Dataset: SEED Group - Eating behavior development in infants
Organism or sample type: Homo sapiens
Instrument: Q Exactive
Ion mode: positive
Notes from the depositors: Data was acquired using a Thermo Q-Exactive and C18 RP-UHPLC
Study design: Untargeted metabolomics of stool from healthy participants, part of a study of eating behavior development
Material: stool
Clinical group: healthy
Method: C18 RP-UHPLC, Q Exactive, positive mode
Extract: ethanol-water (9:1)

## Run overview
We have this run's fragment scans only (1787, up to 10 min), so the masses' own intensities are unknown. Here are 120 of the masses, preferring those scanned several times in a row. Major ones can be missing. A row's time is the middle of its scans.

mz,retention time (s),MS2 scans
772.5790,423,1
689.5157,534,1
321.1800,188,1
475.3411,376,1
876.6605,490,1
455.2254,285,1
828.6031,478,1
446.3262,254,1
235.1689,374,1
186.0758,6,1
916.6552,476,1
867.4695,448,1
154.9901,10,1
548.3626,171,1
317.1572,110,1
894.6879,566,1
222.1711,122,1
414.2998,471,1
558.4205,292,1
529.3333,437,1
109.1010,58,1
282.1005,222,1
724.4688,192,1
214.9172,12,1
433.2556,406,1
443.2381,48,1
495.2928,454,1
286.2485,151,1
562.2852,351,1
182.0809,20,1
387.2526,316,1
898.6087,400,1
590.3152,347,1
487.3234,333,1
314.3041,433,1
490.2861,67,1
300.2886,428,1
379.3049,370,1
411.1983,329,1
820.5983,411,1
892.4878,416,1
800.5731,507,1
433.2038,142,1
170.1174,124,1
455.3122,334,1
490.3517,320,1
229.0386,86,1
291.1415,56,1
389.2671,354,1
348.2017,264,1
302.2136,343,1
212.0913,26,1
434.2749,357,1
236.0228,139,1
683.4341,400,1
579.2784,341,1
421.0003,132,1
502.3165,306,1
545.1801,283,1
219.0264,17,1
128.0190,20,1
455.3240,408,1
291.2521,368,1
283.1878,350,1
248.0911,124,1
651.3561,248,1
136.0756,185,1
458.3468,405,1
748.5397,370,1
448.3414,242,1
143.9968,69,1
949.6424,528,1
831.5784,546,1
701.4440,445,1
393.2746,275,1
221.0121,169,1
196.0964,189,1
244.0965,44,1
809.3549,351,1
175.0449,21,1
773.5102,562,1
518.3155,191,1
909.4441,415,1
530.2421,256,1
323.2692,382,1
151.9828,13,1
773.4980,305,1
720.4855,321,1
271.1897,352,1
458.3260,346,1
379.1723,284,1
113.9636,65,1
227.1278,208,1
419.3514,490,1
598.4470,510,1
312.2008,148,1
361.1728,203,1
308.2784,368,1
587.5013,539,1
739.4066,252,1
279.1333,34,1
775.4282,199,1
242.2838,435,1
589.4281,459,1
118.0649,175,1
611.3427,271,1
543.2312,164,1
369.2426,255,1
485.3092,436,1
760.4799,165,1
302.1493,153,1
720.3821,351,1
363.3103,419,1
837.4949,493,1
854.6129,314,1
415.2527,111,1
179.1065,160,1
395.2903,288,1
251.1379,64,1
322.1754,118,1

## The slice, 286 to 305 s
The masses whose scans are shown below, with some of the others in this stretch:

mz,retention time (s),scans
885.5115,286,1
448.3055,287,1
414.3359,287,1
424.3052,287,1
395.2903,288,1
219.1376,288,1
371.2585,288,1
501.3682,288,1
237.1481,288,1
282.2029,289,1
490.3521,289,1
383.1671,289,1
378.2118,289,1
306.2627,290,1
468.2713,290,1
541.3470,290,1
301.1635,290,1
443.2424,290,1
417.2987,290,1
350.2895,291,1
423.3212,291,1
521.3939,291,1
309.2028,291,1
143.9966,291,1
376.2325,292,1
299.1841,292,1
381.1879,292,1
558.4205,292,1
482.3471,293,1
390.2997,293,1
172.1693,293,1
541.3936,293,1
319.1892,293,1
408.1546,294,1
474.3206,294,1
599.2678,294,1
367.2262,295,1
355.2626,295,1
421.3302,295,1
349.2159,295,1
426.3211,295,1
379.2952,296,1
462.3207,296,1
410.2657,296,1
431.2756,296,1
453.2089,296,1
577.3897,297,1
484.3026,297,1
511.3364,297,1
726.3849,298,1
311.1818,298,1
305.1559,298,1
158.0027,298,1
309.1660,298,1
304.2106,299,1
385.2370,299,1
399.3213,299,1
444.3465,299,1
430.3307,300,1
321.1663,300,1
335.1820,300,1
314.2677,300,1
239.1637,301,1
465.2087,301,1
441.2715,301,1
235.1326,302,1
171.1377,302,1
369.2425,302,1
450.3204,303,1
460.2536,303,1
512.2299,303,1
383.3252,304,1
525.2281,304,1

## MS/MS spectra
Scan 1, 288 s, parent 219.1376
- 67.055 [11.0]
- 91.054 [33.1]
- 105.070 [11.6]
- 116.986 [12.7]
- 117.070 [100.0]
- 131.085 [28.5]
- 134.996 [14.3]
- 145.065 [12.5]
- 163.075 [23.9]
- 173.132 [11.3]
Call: The ion is C14H19O2+. Confidence 1.00.
Assigned peaks: 67.055 C5H7+ (C9H12O2 lost) | 91.054 C7H7+ (C7H12O2 lost) | 105.070 C8H9+ (C6H10O2 lost) | 117.070 C9H9+ (C5H10O2 lost) | 131.085 C10H11+ (C4H8O2 lost) | 145.065 C10H9O+ (C4H10O lost) | 163.075 C10H11O2+ (C4H8 lost) | 173.132 C13H17+ (CH2O2 lost)

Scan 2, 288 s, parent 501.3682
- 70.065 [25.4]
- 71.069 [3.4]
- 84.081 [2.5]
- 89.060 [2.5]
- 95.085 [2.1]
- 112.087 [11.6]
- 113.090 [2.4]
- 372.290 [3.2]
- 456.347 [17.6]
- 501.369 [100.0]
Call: Losses from the precursor: CH3NO to 456.347. Small ions: 95.085 C7H11+, 89.060 C4H9O2+, 84.081 C5H10N+, 70.065 C4H8N+. Often a marker: 70.065 (proline immonium); isomers are possible.

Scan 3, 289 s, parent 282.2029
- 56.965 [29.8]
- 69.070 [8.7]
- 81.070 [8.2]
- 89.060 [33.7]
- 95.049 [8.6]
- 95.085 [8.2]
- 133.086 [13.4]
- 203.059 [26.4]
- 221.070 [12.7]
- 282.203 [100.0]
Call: Small ions: 89.060 C4H9O2+, 81.070 C6H9+, 69.070 C5H9+. Often a marker: 89.060 (polyethylene glycol unit); isomers are possible.

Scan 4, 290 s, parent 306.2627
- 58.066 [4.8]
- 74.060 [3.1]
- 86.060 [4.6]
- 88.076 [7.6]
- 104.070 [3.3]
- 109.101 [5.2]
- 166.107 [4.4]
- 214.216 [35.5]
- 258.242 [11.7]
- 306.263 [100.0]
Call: Ion formula probably C16H36NO4+. Confidence 0.89.
Possible structures for C16H35NO4 [M+H]+ (probability): 3-[decyl(2,3-dihydroxypropyl)amino]propane-1,2-diol, CCCCCCCCCCN(CC(O)CO)CC(O)CO 9% | CCCCCCCCCC[N+]([O-])(CCO)CCOCCO (in silico) 6% | none of these 85%
Assigned peaks: 58.066 C3H8N+ | 74.060 C3H8NO+ | 86.060 C4H8NO+ | 88.076 C4H10NO+ | 104.070 C4H10NO2+ | 109.101 C8H13+ | 166.107 C6H16NO4+ (C10H20 lost) | 214.216 C13H28NO+ (C3H8O3 lost) | 258.242 C15H32NO2+ (CH4O2 lost) | 306.263 precursor

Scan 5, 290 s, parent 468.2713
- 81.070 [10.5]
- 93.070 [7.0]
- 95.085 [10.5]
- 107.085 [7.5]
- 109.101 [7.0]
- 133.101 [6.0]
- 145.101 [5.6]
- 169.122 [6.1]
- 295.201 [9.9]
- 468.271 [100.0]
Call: The ion is C26H39NNaO5+. This ion alone may not settle the call. Confidence 0.93.
Assigned peaks: 81.070 C6H9+ | 93.070 C7H9+ | 95.085 C7H11+ | 107.085 C8H11+ | 109.101 C8H13+ | 145.101 C11H13+ | 169.122 C10H17O2+ | 468.271 precursor

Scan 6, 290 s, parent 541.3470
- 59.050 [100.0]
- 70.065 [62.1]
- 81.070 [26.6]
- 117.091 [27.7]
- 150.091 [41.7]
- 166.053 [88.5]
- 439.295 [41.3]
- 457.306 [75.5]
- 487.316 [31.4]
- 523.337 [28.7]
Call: Losses from the precursor: H2O to 523.337, 3 H2O to 487.316. Small ions: 150.091 C9H12NO+, 81.070 C6H9+, 70.065 C4H8N+, 59.050 C3H7O+. Often a marker: 70.065 (proline immonium); isomers are possible.

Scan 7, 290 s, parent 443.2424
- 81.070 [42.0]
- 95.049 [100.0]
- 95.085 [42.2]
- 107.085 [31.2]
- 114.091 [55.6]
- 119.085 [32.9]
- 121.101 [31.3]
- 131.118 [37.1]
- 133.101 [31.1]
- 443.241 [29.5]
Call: Small ions: 121.101 C9H13+, 119.085 C9H11+, 107.085 C8H11+, 95.085 C7H11+, 81.070 C6H9+.

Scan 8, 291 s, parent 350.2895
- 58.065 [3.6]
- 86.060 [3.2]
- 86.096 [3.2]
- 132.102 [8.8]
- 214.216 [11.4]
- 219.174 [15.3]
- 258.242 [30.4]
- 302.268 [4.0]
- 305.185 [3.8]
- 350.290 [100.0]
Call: Ion formula probably C18H40NO5+. Confidence 0.57.
Assigned peaks: 58.065 C3H8N+ | 86.060 C4H8NO+ | 86.096 C5H12N+ | 132.102 C6H14NO2+ | 214.216 C13H28NO+ (C5H12O4 lost) | 219.174 C15H23O+ | 258.242 C15H32NO2+ (C3H8O3 lost) | 302.268 C17H36NO3+ (CH4O2 lost) | 350.290 precursor

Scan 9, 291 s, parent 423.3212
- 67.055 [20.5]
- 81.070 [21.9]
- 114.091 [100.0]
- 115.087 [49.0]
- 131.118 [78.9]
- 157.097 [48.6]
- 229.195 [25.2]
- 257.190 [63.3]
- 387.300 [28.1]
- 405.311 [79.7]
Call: Ion C24H43N2O4+, likely [M+H]+ of C24H42N2O4; structure open. Confidence 0.88.
Assigned peaks: 67.055 C5H7+ | 81.070 C6H9+ | 114.091 C6H12NO+ | 115.087 C5H11N2O+ | 131.118 C6H15N2O+ | 157.097 C7H13N2O2+ | 229.195 C17H25+ (C7H18N2O4 lost) | 387.300 C24H39N2O2+ (2 H2O lost) | 405.311 C24H41N2O3+ (H2O lost)

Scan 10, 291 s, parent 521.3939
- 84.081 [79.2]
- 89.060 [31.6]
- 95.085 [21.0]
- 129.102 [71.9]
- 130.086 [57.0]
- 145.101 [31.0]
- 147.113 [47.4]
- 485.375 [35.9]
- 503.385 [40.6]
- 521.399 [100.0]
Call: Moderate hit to Lys-HDCA, CC(CCC(=O)NC(CCCCN)C(=O)O)C1CCC2C3CC(O)C4CC(O)CCC4(C)C3CCC12C; C30H52N2O5 as [M+H]+. The formula is firmer than the structure. The isomer Lys-CDCA (CC(CCC(=O)NC(CCCCN)C(=O)O)C1CCC2C3C(O)CC4CC(O)CCC4(C)C3CCC12C) fits about as well.
Assigned peaks: 84.081 C5H10N+ | 95.085 C7H11+ | 129.102 C6H13N2O+ | 130.086 C6H12NO2+ | 145.101 C11H13+ | 147.113 C6H15N2O2+ | 485.375 C30H49N2O3+ (2 H2O lost) | 503.385 C30H51N2O4+ (H2O lost) | 521.399 precursor

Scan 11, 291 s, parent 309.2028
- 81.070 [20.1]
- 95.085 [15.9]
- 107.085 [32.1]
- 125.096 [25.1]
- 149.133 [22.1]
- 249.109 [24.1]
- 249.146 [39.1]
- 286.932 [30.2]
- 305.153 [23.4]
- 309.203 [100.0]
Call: Small ions: 125.096 C8H13O+, 107.085 C8H11+, 95.085 C7H11+, 81.070 C6H9+.

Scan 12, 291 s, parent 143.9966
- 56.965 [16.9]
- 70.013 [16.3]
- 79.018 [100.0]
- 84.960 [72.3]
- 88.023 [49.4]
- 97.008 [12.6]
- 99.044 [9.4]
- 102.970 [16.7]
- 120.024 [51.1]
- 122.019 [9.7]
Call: Small ions: 79.018 C5H3O+.

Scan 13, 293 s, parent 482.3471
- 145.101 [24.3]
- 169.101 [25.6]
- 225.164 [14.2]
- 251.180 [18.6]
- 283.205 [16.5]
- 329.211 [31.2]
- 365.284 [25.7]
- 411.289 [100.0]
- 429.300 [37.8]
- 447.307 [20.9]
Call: Ion C27H48NO6+, likely [M+NH4]+ of C27H44O6; structure open. Confidence 0.95. Class: Steroids and steroid derivatives.
Possible structures for C27H44O6 [M+NH4]+ (probability): Ecdysone, CC(C(O)CCC(C)(C)O)C1CCC2(O)C3=CC(=O)C4CC(O)C(O)CC4(C)C3CCC12C 15% | Ponasterone A, CC(C)CCC(O)C(C)(O)C1CCC2(O)C3=CC(=O)C4CC(O)C(O)CC4(C)C3CCC12C 8% | CC(=CCCC(C)C1CCC2C3C(O)CC4CC(O)CC(O)C4(C)C3CC(O)C12C)C(=O)O 3% | none of these 74%
Assigned peaks: 145.101 C11H13+ | 169.101 C13H13+ | 225.164 C17H21+ | 251.180 C19H23+ | 365.284 C26H37O+ | 411.289 C27H39O3+ | 429.300 C27H41O4+ (2 H2O + NH3 lost)

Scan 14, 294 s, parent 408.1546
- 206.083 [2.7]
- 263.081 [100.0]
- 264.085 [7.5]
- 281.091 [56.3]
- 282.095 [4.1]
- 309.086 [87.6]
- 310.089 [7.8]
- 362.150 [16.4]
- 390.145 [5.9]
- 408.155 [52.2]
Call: Ion C22H22N3O5+, likely [M+H]+ of C22H21N3O5; structure open. Confidence 0.94.
Possible structures for C22H21N3O5 [M+H]+ (probability): CC(C)C(NC(=O)c1cc2c([nH]c3ccccc32)c(-c2ccc(CO)o2)n1)C(=O)O (in silico) 23% | none of these 77%
Assigned peaks: 263.081 C16H11N2O2+ (C6H11NO3 lost) | 281.091 C16H13N2O3+ (C6H9NO2 lost) | 309.086 C17H13N2O4+ (C5H9NO lost) | 362.150 C21H20N3O3+ (CH2O2 lost) | 390.145 C22H20N3O4+ (H2O lost) | 408.155 precursor

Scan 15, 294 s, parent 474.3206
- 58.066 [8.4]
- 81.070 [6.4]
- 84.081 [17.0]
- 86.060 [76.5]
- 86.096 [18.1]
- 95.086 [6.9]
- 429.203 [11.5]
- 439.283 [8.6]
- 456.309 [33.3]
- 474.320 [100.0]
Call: The ion is C28H44NO5+. Confidence 0.98.
Assigned peaks: 58.066 C3H8N+ | 81.070 C6H9+ | 84.081 C5H10N+ | 86.060 C4H8NO+ | 86.096 C5H12N+ | 95.086 C7H11+ | 439.283 C28H39O4+ (H2O + NH3 lost) | 456.309 C28H42NO4+ (H2O lost) | 474.320 precursor

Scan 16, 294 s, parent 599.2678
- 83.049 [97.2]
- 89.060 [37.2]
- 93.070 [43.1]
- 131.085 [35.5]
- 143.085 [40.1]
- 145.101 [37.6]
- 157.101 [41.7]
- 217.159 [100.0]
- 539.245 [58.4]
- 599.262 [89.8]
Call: Losses from the precursor: C2H4O2 to 539.245. Small ions: 157.101 C12H13+, 145.101 C11H13+, 143.085 C11H11+, 131.085 C10H11+, 93.070 C7H9+, 89.060 C4H9O2+, 83.049 C5H7O+. Often a marker: 89.060 (polyethylene glycol unit); isomers are possible.

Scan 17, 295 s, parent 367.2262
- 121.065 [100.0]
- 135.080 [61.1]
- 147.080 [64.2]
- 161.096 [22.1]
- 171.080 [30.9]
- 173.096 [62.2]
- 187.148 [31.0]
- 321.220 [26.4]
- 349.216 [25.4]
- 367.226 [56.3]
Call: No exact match. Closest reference: 17alpha-Ethinylestradiol-3-methylether, C#CC1(O)CCC2C3CCc4cc(OC)ccc4C3CCC21C ([M+H]+ 311.2006), shifted by +56.0262 (+C3H4O). Likely C24H30O3, observed as [M+H]+. The scaffold is a hypothesis.
Assigned peaks: 121.065 C8H9O+ | 135.080 C9H11O+ | 147.080 C10H11O+ | 161.096 C11H13O+ | 171.080 C12H11O+ (C12H20O2 lost) | 173.096 C12H13O+ (C12H18O2 lost) | 349.216 C24H29O2+ (H2O lost) | 367.226 precursor

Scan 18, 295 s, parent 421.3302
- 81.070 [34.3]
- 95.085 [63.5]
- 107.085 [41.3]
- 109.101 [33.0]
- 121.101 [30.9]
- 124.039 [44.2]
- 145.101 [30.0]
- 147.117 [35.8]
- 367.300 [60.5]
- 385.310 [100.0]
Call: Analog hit: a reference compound | CC1CCC2(CO)C(C(=O)O)=CCCC2C1(C)CCC(CO)CCO | [M+H-H2O]+ | delta +84.0939 | +C6H12. Ion formula C26H45O4+. The scaffold is a hypothesis.
Assigned peaks: 81.070 C6H9+ | 95.085 C7H11+ | 107.085 C8H11+ | 109.101 C8H13+ | 121.101 C9H13+ | 145.101 C11H13+ | 147.117 C11H15+ | 367.300 C26H39O+ (3 H2O lost) | 385.310 C26H41O2+ (2 H2O lost)

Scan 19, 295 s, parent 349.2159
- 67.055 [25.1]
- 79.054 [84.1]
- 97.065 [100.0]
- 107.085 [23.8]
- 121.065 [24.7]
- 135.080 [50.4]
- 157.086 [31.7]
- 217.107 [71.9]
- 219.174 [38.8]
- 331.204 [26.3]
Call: Elutes with scan 17, and the two masses fit one molecule, C24H30O3, as [M+H]+ there and [M+H-H2O]+ here. Without that clue: Losses from the precursor: H2O to 331.204. Small ions: 157.086 C8H13O3+, 107.085 C8H11+, 79.054 C6H7+, 67.055 C5H7+.

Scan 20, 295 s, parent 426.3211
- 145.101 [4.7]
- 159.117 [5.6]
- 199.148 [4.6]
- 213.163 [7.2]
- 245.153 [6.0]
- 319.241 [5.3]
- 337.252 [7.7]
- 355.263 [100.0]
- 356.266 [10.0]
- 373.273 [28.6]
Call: Level 2: cholic acid | C24H40O5 | [M+NH4]+ | CC(CCC(=O)O)C1CCC2C3C(O)CC4CC(O)CCC4(C)C3CC(O)C12C. (Steroids and steroid derivatives).
Assigned peaks: 145.101 C11H13+ | 159.117 C12H15+ | 199.148 C15H19+ | 213.163 C16H21+ | 337.252 C24H33O+ | 355.263 C24H35O2+ | 373.273 C24H37O3+ (2 H2O + NH3 lost)

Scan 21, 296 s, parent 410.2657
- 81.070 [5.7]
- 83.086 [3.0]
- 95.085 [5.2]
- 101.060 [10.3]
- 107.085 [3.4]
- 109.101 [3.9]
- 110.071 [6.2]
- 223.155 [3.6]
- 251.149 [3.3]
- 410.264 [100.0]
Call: Ion formula probably C24H37NNaO3+. This ion alone may not settle the call. Confidence 0.78.
Assigned peaks: 81.070 C6H9+ | 83.086 C6H11+ | 95.085 C7H11+ | 101.060 C5H9O2+ | 107.085 C8H11+ | 109.101 C8H13+ | 410.264 precursor

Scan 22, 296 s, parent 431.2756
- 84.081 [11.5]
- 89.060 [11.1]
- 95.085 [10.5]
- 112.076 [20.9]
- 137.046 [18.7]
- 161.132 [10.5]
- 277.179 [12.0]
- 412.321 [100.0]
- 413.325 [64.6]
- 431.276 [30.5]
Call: Comes out with scan 20, and the two masses fit one molecule, C24H40O5, as [M+NH4]+ there and [M+Na]+ here. Going by this scan only: Small ions: 161.132 C12H17+, 95.085 C7H11+, 89.060 C4H9O2+, 84.081 C5H10N+.

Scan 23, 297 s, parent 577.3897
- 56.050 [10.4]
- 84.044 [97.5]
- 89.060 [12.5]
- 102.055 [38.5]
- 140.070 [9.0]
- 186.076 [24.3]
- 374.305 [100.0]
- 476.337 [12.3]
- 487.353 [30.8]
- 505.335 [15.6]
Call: Small ions: 102.055 C4H8NO2+, 89.060 C4H9O2+, 84.044 C4H6NO+, 56.050 C3H6N+. Often a marker: 84.044 (glutamate or glutamine fragment); isomers are possible.

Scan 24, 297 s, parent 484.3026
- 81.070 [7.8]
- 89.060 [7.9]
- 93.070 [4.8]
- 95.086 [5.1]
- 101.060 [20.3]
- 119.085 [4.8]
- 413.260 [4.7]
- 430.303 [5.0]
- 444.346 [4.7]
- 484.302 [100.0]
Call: Ion formula probably C27H43NNaO5+. This ion alone may not settle the call. Confidence 0.81.
Assigned peaks: 81.070 C6H9+ | 93.070 C7H9+ | 95.086 C7H11+ | 101.060 C5H9O2+ | 119.085 C9H11+ | 430.303 C25H43NaO4+• | 484.302 precursor

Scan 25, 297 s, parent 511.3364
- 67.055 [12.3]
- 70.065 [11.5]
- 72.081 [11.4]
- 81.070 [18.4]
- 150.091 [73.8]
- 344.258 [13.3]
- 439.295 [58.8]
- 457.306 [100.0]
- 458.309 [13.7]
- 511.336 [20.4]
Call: Ion formula probably C27H47N2O7+. Confidence 0.60.
Assigned peaks: 67.055 C5H7+ | 70.065 C4H8N+ | 72.081 C4H10N+ | 81.070 C6H9+ | 150.091 C9H12NO+ | 344.258 C22H34NO2+ (C5H13NO5 lost) | 439.295 C27H39N2O3+ | 457.306 C27H41N2O4+ (3 H2O lost) | 511.336 precursor

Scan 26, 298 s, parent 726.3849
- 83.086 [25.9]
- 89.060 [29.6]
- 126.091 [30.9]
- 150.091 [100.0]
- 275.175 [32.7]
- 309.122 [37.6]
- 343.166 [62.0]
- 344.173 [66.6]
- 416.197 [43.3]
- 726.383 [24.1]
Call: Ion formula probably C41H52N5O7+. Confidence 0.54.
Assigned peaks: 83.086 C6H11+ | 126.091 C7H12NO+ | 150.091 C9H12NO+ | 275.175 C16H23N2O2+ | 309.122 C18H17N2O3+ | 343.166 C19H23N2O4+ | 344.173 C17H22N5O3+ | 416.197 C25H26N3O3+ | 726.383 precursor

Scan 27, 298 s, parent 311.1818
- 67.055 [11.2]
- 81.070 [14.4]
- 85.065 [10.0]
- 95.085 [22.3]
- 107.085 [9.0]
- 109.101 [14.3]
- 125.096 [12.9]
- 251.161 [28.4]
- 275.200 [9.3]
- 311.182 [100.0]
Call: Ion C15H28NaO5+, likely [M+Na]+ of C15H28O5; structure open. This scan alone may not settle the call. Confidence 0.77.
Assigned peaks: 67.055 C5H7+ | 81.070 C6H9+ | 85.065 C5H9O+ | 95.085 C7H11+ | 107.085 C8H11+ | 109.101 C8H13+ | 125.096 C8H13O+ (C7H15NaO4 lost) | 251.161 C13H24NaO3+ (C2H4O2 lost) | 311.182 precursor

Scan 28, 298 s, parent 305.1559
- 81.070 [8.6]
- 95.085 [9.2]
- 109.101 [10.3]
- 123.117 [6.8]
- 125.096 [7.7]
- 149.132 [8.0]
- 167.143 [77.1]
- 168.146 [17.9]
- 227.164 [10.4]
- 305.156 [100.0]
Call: Likely Hexaethylene glycol, OCCOCCOCCOCCOCCOCCO (C12H26O7, [M+Na]+). This ion alone may not settle the call. Confidence 0.72.
Assigned peaks: 81.070 C6H9+ | 95.085 C7H11+ | 109.101 C8H13+ | 123.117 C9H15+ | 125.096 C8H13O+ | 149.132 C11H17+ | 167.143 C11H19O+ | 305.156 precursor

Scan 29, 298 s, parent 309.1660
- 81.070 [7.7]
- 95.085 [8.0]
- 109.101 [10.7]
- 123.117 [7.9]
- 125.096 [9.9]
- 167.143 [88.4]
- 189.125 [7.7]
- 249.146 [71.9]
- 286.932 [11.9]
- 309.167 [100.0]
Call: Ion formula probably C15H26NaO5+. This scan alone may not settle the call. Confidence 0.68.
Assigned peaks: 81.070 C6H9+ | 95.085 C7H11+ | 109.101 C8H13+ | 123.117 C9H15+ (C6H11NaO5 lost) | 125.096 C8H13O+ (C7H13NaO4 lost) | 167.143 C11H19O+ (C4H7NaO4 lost) | 189.125 C11H18NaO+ (C4H8O4 lost) | 249.146 C13H22NaO3+ (C2H4O2 lost) | 309.167 precursor

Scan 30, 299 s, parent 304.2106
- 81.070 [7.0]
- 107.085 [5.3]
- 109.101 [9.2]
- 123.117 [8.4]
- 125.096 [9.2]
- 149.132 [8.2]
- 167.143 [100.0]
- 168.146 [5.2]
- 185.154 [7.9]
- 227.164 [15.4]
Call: Ion C15H30NO5+, likely [M+NH4]+ of C15H26O5; structure open. Confidence 0.81.
Assigned peaks: 81.070 C6H9+ | 107.085 C8H11+ | 109.101 C8H13+ (C7H17NO5 lost) | 123.117 C9H15+ (C6H15NO5 lost) | 125.096 C8H13O+ (C7H17NO4 lost) | 149.132 C11H17+ | 167.143 C11H19O+ (C4H11NO4 lost) | 185.154 C11H21O2+ (C4H9NO3 lost) | 227.164 C13H23O3+ (C2H7NO2 lost)

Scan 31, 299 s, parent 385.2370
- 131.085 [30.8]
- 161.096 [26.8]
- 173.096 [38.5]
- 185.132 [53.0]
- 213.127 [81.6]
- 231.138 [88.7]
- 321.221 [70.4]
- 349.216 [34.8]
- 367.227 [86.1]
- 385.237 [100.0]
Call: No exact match. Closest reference: Canrenoic acid, CC12CCC(=O)C=C1C=CC1C2CCC2(C)C1CCC2(O)CCC(=O)O ([M+H]+ 359.2217), shifted by +26.0157 (+C2H2). Formula C24H32O4, [M+H]+. The formula is firmer than the structure.
Assigned peaks: 131.085 C10H11+ | 161.096 C11H13O+ | 173.096 C12H13O+ | 185.132 C14H17+ | 213.127 C15H17O+ (C9H16O3 lost) | 231.138 C15H19O2+ (C9H14O2 lost) | 321.221 C23H29O+ (CH2O2 + H2O lost) | 349.216 C24H29O2+ (2 H2O lost) | 367.227 C24H31O3+ (H2O lost) | 385.237 precursor

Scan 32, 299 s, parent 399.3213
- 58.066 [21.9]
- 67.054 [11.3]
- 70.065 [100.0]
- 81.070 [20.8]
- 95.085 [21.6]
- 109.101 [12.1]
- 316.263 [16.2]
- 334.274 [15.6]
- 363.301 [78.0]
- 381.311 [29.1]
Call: Ion C22H43N2O4+, likely [M+H]+ of C22H42N2O4; structure open. Confidence 0.92.
Assigned peaks: 58.066 C3H8N+ | 67.054 C5H7+ | 70.065 C4H8N+ | 81.070 C6H9+ | 95.085 C7H11+ | 109.101 C8H13+ | 316.263 C21H34NO+ | 334.274 C21H36NO2+ | 363.301 C22H39N2O2+ (2 H2O lost) | 381.311 C22H41N2O3+ (H2O lost)

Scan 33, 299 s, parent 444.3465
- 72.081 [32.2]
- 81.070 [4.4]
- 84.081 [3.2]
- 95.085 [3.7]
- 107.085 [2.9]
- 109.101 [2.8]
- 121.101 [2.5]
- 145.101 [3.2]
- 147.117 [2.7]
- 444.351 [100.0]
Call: Formula candidates: C28H46NO3+ 0.88. The first would be C28H45NO3 as [M+H]+. Assuming C28H46NO3+: assigned ions: 147.117 C11H15+, 145.101 C11H13+, 121.101 C9H13+, 109.101 C8H13+, 107.085 C8H11+, 95.085 C7H11+, 84.081 C5H10N+, 81.070 C6H9+, 72.081 C4H10N+.

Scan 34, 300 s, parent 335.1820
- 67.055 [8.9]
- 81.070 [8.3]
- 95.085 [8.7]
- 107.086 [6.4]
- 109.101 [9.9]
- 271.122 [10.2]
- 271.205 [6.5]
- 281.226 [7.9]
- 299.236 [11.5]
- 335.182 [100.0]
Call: Small ions: 109.101 C8H13+, 107.086 C8H11+, 95.085 C7H11+, 81.070 C6H9+, 67.055 C5H7+.

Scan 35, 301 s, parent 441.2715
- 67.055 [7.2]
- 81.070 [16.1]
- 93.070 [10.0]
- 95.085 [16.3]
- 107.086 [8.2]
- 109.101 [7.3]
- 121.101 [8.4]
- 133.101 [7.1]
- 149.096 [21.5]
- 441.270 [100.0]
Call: Small ions: 149.096 C10H13O+, 121.101 C9H13+, 109.101 C8H13+, 107.086 C8H11+, 95.085 C7H11+, 93.070 C7H9+, 81.070 C6H9+, 67.055 C5H7+.

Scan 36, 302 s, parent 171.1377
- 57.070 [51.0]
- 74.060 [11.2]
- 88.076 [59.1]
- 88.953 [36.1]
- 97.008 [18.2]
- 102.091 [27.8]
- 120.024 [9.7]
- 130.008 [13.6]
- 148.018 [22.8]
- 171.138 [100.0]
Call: The ion is C10H19O2+. Much of the strong signal is not assigned to this ion.

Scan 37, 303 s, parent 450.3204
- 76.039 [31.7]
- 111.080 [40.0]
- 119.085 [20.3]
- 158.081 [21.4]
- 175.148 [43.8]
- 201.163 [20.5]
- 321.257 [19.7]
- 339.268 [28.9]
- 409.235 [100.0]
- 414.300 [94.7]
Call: The ion is C26H44NO5+. Confidence 1.00. Class: Steroids and steroid derivatives.
Assigned peaks: 76.039 C2H6NO2+ | 111.080 C7H11O+ | 119.085 C9H11+ | 158.081 C7H12NO3+ | 175.148 C13H19+ | 201.163 C15H21+ | 321.257 C24H33+ | 339.268 C24H35O+ | 414.300 C26H40NO3+ (2 H2O lost)

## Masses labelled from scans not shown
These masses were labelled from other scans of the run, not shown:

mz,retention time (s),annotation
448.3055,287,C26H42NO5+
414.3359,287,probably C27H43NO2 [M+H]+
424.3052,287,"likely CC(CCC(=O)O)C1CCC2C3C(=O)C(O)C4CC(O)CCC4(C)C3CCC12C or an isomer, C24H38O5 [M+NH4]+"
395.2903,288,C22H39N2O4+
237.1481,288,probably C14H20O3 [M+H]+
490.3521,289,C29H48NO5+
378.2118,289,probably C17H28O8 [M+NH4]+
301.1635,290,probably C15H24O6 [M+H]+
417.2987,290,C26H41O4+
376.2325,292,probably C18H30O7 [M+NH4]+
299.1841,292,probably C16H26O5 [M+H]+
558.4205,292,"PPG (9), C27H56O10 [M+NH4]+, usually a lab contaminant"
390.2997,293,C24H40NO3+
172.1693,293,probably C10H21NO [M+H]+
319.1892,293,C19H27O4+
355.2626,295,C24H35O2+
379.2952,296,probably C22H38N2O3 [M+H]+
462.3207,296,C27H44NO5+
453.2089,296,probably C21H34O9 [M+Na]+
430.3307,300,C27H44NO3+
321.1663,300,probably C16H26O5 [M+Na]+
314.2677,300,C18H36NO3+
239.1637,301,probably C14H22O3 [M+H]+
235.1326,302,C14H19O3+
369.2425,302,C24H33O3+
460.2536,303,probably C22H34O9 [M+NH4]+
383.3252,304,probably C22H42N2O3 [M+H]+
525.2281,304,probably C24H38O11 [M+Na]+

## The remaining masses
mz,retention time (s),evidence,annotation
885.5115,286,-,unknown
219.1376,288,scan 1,C14H19O2+
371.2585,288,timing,probably [M+H-2H2O]+ of the molecule that gives 424.3052 (C24H38O5)
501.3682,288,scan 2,unknown
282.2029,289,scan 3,unknown
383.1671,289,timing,probably [M+Na]+ of the molecule that gives 378.2118 (C17H28O8)
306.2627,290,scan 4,tentatively C16H36NO4+
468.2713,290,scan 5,probably C26H39NNaO5+
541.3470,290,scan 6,unknown
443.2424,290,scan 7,unknown
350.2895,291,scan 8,tentatively C18H40NO5+
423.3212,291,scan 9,probably C24H42N2O4 [M+H]+
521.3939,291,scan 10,"tentatively Lys-HDCA or an isomer, C30H52N2O5 [M+H]+"
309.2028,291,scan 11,unknown
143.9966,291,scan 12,unknown
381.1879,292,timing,probably [M+Na]+ of the molecule that gives 376.2325 (C18H30O7)
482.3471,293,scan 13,probably C27H44O6 [M+NH4]+
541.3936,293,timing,"probably [M+H]+ of the molecule that gives 558.4205 (PPG (9)), usually a lab contaminant"
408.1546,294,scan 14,probably C22H21N3O5 [M+H]+
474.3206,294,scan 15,C28H44NO5+
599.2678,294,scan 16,unknown
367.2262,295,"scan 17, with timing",probably [M+H-H2O]+ of the molecule that gives 385.2370 (C24H32O4)
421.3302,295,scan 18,C26H45O4+
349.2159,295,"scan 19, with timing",probably [M+H-2H2O]+ of the molecule that gives 385.2370 (C24H32O4)
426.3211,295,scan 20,"putatively cholic acid, C24H40O5 [M+NH4]+"
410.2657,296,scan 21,tentatively C24H37NNaO3+
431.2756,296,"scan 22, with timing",probably [M+Na]+ of the molecule that gives 426.3211 (putatively cholic acid)
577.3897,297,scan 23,unknown
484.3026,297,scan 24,tentatively C27H43NNaO5+
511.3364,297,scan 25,tentatively C27H47N2O7+
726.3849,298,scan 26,tentatively C41H52N5O7+
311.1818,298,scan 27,probably C15H28O5 [M+Na]+
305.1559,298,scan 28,"likely Hexaethylene glycol, C12H26O7 [M+Na]+, usually a lab contaminant"
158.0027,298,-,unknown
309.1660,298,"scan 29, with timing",probably [M+Na]+ of the molecule that gives 304.2106 (C15H26O5)
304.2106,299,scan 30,probably C15H26O5 [M+NH4]+
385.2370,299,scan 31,probably C24H32O4 [M+H]+
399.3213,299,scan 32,probably C22H42N2O4 [M+H]+
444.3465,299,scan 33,unknown
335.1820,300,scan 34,unknown
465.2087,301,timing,probably [M+Na]+ of the molecule that gives 460.2536 (C22H34O9)
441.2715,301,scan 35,unknown
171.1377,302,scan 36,probably C10H19O2+ (the spectrum may be mixed)
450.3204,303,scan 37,C26H44NO5+
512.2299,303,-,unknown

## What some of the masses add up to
- At 287 s, 2 masses probably come from one molecule, likely CC(CCC(=O)O)C1CCC2C3C(=O)C(O)C4CC(O)CCC4(C)C3CCC12C or an isomer (C24H38O5): 424.3052 [M+NH4]+ and 371.2585 [M+H-2H2O]+.
- At 289 s, 2 masses probably come from one molecule, C17H28O8: 378.2118 [M+NH4]+ and 383.1671 [M+Na]+.
- At 292 s, 2 masses probably come from one molecule, C18H30O7: 376.2325 [M+NH4]+ and 381.1879 [M+Na]+.
- At 292 s, 2 masses probably come from one molecule, PPG (9) (C27H56O10), usually a lab contaminant: 558.4205 [M+NH4]+ and 541.3936 [M+H]+.
- At 295 s, 2 masses probably come from one molecule, putatively cholic acid (C24H40O5): 426.3211 [M+NH4]+ and 431.2756 [M+Na]+.
- At 299 s, 2 masses probably come from one molecule, C15H26O5: 304.2106 [M+NH4]+ and 309.1660 [M+Na]+.
- At 299 s, 3 masses probably come from one molecule, C24H32O4: 385.2370 [M+H]+, 367.2262 [M+H-H2O]+ and 349.2159 [M+H-2H2O]+.
- At 303 s, 2 masses probably come from one molecule, C22H34O9: 460.2536 [M+NH4]+ and 465.2087 [M+Na]+.